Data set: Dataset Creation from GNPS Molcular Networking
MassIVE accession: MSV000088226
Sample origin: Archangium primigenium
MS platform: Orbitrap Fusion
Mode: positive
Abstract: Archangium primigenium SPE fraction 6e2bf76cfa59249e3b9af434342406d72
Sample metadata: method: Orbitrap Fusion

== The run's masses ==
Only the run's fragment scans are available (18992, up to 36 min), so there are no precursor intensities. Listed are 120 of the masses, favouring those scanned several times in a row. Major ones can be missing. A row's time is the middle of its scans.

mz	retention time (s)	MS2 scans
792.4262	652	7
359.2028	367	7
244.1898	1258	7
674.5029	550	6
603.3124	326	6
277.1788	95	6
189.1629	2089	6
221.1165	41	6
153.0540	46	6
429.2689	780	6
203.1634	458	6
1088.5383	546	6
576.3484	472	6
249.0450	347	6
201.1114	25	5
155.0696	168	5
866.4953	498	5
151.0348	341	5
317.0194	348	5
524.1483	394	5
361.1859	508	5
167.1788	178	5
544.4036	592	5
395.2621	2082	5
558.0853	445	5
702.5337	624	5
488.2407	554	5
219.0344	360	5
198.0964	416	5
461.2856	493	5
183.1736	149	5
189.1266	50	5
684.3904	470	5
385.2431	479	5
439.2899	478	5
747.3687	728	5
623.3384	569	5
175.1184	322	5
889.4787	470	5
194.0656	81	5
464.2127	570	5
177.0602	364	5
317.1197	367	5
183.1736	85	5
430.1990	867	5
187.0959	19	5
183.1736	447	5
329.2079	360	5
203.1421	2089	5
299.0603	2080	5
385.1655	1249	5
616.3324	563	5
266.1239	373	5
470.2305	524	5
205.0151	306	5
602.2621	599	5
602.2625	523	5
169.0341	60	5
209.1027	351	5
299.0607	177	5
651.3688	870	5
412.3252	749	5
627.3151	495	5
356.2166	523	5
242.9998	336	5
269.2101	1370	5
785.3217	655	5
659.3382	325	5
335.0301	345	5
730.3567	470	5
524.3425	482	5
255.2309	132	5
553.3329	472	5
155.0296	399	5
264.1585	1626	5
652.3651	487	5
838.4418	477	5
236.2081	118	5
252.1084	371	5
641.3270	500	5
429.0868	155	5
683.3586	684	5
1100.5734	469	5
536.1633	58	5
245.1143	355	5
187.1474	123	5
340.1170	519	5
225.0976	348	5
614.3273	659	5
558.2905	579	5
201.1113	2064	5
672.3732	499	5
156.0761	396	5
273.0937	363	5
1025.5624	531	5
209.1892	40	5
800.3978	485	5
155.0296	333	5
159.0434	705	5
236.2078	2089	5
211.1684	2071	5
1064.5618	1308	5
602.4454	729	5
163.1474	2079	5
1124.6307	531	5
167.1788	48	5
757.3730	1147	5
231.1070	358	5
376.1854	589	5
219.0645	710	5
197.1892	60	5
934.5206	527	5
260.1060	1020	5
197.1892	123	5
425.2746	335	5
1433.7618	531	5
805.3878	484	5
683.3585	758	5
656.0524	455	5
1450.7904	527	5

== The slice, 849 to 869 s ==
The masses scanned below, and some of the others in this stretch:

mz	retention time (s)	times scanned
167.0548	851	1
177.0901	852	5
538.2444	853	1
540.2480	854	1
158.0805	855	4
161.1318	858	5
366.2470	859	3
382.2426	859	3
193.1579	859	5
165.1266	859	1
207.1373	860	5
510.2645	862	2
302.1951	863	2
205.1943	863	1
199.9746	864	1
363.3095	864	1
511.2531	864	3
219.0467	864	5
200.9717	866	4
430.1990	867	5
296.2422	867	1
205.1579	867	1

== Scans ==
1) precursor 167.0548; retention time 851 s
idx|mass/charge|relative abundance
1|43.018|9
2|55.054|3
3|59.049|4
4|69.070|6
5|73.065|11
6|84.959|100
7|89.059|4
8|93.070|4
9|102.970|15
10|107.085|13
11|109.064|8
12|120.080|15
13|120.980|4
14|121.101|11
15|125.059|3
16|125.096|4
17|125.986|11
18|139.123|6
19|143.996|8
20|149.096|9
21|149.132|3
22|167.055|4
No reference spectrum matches. Formula: undetermined. By mass alone: 43.018 C2H3O+.

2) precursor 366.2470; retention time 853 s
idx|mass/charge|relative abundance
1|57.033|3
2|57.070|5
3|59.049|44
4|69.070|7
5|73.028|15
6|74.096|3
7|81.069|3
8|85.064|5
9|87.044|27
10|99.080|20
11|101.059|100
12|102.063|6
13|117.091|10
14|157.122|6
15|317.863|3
C17H36NO7+; most likely C17H32O7 as [M+NH4]+. No structure assigned.
Peak formulas, by exact mass: 57.070 = C4H9+; 59.049 = C3H7O+; 69.070 = C5H9+; 73.028 = C3H5O2+; 85.064 = C5H9O+; 87.044 = C4H7O2+; 99.080 = C6H11O+; 101.059 = C5H9O2+; 117.091 = C6H13O2+; 157.122 = C9H17O2+

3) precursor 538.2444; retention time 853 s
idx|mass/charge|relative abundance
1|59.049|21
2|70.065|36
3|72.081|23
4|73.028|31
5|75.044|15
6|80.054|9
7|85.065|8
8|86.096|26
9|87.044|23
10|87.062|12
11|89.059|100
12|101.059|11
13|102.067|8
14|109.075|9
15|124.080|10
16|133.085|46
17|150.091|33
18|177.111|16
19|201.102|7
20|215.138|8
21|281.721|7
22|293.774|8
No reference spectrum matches. Formula: undetermined. By mass alone: 150.091 C9H12NO+, 133.085 C6H13O3+, 101.059 C5H9O2+, 89.059 C4H9O2+, 87.044 C4H7O2+, 86.096 C5H12N+, 85.065 C5H9O+, 75.044 C3H7O2+, 73.028 C3H5O2+, 72.081 C4H10N+, 70.065 C4H8N+, 59.049 C3H7O+.

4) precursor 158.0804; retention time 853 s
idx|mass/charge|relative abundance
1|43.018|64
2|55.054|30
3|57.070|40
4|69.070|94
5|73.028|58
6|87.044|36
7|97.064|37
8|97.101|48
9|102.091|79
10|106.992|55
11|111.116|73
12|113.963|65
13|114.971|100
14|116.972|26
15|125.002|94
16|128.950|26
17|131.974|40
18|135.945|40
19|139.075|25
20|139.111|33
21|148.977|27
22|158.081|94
Tentative composition C7H12NO3+. This spectrum alone may not be enough to confirm it.

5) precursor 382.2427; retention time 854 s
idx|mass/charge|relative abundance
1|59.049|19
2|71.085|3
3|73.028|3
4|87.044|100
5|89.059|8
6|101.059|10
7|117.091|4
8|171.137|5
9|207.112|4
Tentative composition C17H36NO8+. A better scan would help confirm this.
Peak formulas, by exact mass: 59.049 = C3H7O+; 87.044 = C4H7O2+; 89.059 = C4H9O2+; 101.059 = C5H9O2+; 117.091 = C6H13O2+; 171.137 = C10H19O2+

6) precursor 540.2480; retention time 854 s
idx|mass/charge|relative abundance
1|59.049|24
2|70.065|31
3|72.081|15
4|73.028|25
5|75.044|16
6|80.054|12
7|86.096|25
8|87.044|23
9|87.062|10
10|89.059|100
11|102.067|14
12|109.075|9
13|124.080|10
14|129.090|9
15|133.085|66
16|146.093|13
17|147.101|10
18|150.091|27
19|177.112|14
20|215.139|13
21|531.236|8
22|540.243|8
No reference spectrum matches. Formula: undetermined. By mass alone: 150.091 C9H12NO+, 147.101 C7H15O3+, 133.085 C6H13O3+, 129.090 C7H13O2+, 89.059 C4H9O2+, 87.044 C4H7O2+, 86.096 C5H12N+, 75.044 C3H7O2+, 73.028 C3H5O2+, 72.081 C4H10N+, 70.065 C4H8N+, 59.049 C3H7O+.

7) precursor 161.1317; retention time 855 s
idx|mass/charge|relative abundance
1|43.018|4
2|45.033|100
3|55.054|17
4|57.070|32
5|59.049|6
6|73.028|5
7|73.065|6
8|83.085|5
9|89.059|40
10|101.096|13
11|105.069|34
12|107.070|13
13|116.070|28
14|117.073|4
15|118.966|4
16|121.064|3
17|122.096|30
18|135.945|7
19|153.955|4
Composition C12H17+; not identified further. This ion alone may not settle the call. Much of the strong signal is not assigned to this ion.

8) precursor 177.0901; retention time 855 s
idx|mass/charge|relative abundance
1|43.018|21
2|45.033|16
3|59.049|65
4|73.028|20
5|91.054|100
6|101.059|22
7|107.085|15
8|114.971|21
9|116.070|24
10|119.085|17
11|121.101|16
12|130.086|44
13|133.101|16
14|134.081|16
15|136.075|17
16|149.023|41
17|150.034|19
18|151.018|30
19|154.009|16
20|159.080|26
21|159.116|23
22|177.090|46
C11H13O2+; most likely C11H12O2 as [M+H]+. No structure assigned.
Peak formulas, by exact mass: 43.018 = C2H3O+ loss of C9H10O; 45.033 = C2H5O+ loss of C9H8O; 59.049 = C3H7O+ loss of C8H6O; 73.028 = C3H5O2+ loss of C8H8; 91.054 = C7H7+ loss of C4H6O2; 101.059 = C5H9O2+ loss of C6H4; 107.085 = C8H11+ loss of C3H2O2; 119.085 = C9H11+ loss of C2H2O2; 121.101 = C9H13+ loss of C2O2; 133.101 = C10H13+ loss of CO2; 159.080 = C11H11O+ loss of H2O; 177.090 = C11H13O2+ precursor

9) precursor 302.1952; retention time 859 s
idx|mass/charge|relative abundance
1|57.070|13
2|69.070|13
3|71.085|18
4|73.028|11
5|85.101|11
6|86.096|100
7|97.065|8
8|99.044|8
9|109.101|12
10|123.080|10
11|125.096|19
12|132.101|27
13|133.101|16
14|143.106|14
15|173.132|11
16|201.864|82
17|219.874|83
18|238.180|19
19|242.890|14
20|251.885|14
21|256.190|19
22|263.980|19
C15H28NO5+; most likely C15H27NO5 as [M+H]+. No structure assigned. Likely class: Carboxylic acids and derivatives.
Peak formulas, by exact mass: 57.070 = C4H9+; 69.070 = C5H9+; 71.085 = C5H11+; 73.028 = C3H5O2+; 85.101 = C6H13+; 86.096 = C5H12N+; 97.065 = C6H9O+; 99.044 = C5H7O2+; 109.101 = C8H13+ loss of C7H15NO5; 123.080 = C8H11O+ loss of C7H17NO4; 125.096 = C8H13O+ loss of C7H15NO4; 132.101 = C6H14NO2+ loss of C9H14O3; 133.101 = C10H13+; 143.106 = C8H15O2+ loss of C7H13NO3; 173.132 = C13H17+; 238.180 = C14H24NO2+ loss of CH2O2 + H2O; 256.190 = C14H26NO3+ loss of CH2O2

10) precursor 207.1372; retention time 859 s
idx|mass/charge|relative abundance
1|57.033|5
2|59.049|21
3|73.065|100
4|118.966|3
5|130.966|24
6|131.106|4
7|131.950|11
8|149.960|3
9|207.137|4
Tentative composition C13H19O2+.
Peak formulas, by exact mass: 57.033 = C3H5O+ loss of C10H14O; 59.049 = C3H7O+ loss of C10H12O; 73.065 = C4H9O+ loss of C9H10O; 131.106 = C7H15O2+ loss of C6H4; 207.137 = C13H19O2+ precursor

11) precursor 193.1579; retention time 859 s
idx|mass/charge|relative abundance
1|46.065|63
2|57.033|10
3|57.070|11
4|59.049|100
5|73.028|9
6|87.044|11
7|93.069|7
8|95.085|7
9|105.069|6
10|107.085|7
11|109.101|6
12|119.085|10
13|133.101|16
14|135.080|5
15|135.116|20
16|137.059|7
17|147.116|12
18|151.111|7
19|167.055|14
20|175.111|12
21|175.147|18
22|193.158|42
Composition C13H21O+; not identified further.
Peak formulas, by exact mass: 57.033 = C3H5O+ loss of C10H16; 57.070 = C4H9+ loss of C9H12O; 59.049 = C3H7O+ loss of C10H14; 93.069 = C7H9+ loss of C6H12O; 95.085 = C7H11+ loss of C6H10O; 105.069 = C8H9+ loss of C5H12O; 107.085 = C8H11+ loss of C5H10O; 109.101 = C8H13+ loss of C5H8O; 119.085 = C9H11+ loss of C4H10O; 133.101 = C10H13+ loss of C3H8O; 135.080 = C9H11O+ loss of C4H10; 135.116 = C10H15+ loss of C3H6O; 147.116 = C11H15+ loss of C2H6O; 151.111 = C10H15O+ loss of C3H6; 175.147 = C13H19+ loss of H2O; 193.158 = C13H21O+ precursor

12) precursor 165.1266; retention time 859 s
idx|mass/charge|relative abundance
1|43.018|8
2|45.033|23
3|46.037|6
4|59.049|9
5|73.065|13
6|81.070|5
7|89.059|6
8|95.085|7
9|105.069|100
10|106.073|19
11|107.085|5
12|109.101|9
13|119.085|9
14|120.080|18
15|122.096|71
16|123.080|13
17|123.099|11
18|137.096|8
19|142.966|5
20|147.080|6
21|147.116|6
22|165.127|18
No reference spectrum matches. Formula: undetermined. Losses from the precursor: C3H6 to 123.080. By mass alone: 147.116 C11H15+, 137.096 C9H13O+, 123.080 C8H11O+, 122.096 C8H12N+, 120.080 C8H10N+, 119.085 C9H11+, 109.101 C8H13+, 105.069 C8H9+, 95.085 C7H11+, 73.065 C4H9O+, 59.049 C3H7O+, 45.033 C2H5O+, 43.018 C2H3O+.

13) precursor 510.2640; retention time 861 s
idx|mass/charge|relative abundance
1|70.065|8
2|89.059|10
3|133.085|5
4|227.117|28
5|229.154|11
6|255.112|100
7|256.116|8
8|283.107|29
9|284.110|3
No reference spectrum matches. Formula: undetermined. By mass alone: 133.085 C6H13O3+, 89.059 C4H9O2+, 70.065 C4H8N+.

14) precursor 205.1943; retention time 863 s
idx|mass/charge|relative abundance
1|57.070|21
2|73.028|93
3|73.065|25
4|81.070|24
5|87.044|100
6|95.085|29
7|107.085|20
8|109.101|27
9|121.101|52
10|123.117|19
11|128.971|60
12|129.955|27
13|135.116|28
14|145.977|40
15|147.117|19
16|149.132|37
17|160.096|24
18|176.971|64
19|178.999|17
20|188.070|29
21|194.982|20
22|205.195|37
Composition C15H25+; not identified further. Much of the strong signal is not assigned to this ion.

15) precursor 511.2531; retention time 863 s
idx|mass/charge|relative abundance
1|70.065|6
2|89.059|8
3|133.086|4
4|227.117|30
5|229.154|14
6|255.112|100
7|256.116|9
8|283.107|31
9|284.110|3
C27H35N4O6+; most likely C27H34N4O6 as [M+H]+. No structure assigned.
Peak formulas, by exact mass: 70.065 = C4H8N+; 227.117 = C14H15N2O+; 229.154 = C11H21N2O3+; 255.112 = C15H15N2O2+; 283.107 = C16H15N2O3+

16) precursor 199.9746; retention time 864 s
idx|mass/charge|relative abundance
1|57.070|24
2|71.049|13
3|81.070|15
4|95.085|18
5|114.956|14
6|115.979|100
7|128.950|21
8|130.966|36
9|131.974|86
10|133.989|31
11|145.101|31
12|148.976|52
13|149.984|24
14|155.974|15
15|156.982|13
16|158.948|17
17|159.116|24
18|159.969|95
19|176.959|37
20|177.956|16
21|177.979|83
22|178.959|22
Reads as inorganic or metal-containing ion.

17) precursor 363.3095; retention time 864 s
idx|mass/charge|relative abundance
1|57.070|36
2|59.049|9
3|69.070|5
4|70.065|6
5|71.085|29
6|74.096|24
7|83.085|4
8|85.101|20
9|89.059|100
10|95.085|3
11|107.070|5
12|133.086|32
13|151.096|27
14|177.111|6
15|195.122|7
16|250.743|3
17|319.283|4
Tentatively 2-[2-[2-[2-(5-methylundecoxy)ethoxy]ethoxy]ethoxy]ethanol, CCCCCCC(C)CCCCOCCOCCOCCOCCO or a related isomer (C20H42O5, [M+H]+). Likely class: Organooxygen compounds.
Peak formulas, by exact mass: 57.070 = C4H9+; 59.049 = C3H7O+; 69.070 = C5H9+; 71.085 = C5H11+; 83.085 = C6H11+; 85.101 = C6H13+; 107.070 = C4H11O3+; 151.096 = C6H15O4+; 195.122 = C8H19O5+ loss of C12H24

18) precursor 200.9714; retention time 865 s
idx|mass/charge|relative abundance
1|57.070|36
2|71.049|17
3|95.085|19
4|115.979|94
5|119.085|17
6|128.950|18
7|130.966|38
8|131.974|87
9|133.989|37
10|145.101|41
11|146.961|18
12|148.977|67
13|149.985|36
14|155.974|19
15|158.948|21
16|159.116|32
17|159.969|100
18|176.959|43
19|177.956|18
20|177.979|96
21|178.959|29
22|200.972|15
Reads as inorganic or metal-containing ion.

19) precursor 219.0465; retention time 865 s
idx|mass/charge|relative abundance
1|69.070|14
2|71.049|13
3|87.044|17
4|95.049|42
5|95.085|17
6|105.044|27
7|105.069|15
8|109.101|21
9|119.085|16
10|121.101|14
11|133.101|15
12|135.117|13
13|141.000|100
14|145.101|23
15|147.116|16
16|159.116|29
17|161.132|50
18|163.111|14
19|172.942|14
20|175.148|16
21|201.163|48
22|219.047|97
C12H10O2S, seen as [M+H]+; assigned to Diphenylsulfone, O=S(=O)(c1ccccc1)c1ccccc1.

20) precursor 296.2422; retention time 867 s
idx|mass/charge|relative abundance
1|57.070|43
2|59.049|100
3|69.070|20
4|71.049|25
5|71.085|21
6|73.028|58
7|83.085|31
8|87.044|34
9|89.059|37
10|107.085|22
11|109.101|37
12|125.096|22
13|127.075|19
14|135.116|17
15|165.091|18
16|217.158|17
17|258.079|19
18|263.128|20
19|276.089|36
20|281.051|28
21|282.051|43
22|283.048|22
C14H34NO5+; most likely C14H30O5 as [M+NH4]+. No structure assigned. A better scan would help confirm this.
Peak formulas, by exact mass: 57.070 = C4H9+; 59.049 = C3H7O+; 69.070 = C5H9+; 71.049 = C4H7O+; 71.085 = C5H11+; 73.028 = C3H5O2+; 83.085 = C6H11+; 87.044 = C4H7O2+; 89.059 = C4H9O2+; 107.085 = C8H11+; 109.101 = C8H13+; 125.096 = C8H13O+; 127.075 = C7H11O2+; 135.116 = C10H15+

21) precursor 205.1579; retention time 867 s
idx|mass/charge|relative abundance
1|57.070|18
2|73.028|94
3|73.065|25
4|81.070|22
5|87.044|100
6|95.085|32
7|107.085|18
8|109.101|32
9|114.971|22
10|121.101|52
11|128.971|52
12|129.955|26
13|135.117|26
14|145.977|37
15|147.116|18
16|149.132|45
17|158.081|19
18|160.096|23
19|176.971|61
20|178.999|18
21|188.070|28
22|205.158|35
Composition C14H21O+; not identified further. Much of the strong signal is not assigned to this ion.

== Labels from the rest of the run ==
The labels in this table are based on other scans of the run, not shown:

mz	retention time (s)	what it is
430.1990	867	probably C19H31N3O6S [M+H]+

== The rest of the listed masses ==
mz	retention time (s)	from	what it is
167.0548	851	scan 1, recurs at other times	unassigned (perhaps background, or a peak's tail)
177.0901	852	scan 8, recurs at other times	probably C11H12O2 [M+H]+ (perhaps background, or a peak's tail)
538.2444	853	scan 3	unassigned
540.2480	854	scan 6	unassigned
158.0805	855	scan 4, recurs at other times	tentatively C7H12NO3+ (perhaps background, or a peak's tail)
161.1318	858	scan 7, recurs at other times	probably C12H17+ (the spectrum may be mixed) (perhaps background, or a peak's tail)
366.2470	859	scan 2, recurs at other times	probably C17H32O7 [M+NH4]+ (perhaps background, or a peak's tail)
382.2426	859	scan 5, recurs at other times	tentatively C17H36NO8+ (perhaps background, or a peak's tail)
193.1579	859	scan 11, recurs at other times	C13H21O+ (perhaps background, or a peak's tail)
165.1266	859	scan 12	unassigned
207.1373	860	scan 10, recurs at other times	tentatively C13H19O2+ (perhaps background, or a peak's tail)
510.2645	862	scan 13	unassigned
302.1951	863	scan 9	probably C15H27NO5 [M+H]+
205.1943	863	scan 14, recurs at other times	probably C15H25+ (the spectrum may be mixed) (perhaps background, or a peak's tail)
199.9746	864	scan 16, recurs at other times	probably an inorganic or metal-containing ion (perhaps background, or a peak's tail)
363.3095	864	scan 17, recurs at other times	tentatively 2-[2-[2-[2-(5-methylundecoxy)ethoxy]ethoxy]ethoxy]ethanol or an isomer, C20H42O5 [M+H]+, usually a lab contaminant (perhaps background, or a peak's tail)
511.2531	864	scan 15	probably C27H34N4O6 [M+H]+
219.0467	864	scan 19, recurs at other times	likely Diphenylsulfone, C12H10O2S [M+H]+, usually a lab contaminant (perhaps background, or a peak's tail)
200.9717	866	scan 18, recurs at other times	probably an inorganic or metal-containing ion (perhaps background, or a peak's tail)
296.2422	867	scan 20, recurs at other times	probably C14H30O5 [M+NH4]+ (perhaps background, or a peak's tail)
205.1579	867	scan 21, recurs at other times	probably C14H21O+ (the spectrum may be mixed) (perhaps background, or a peak's tail)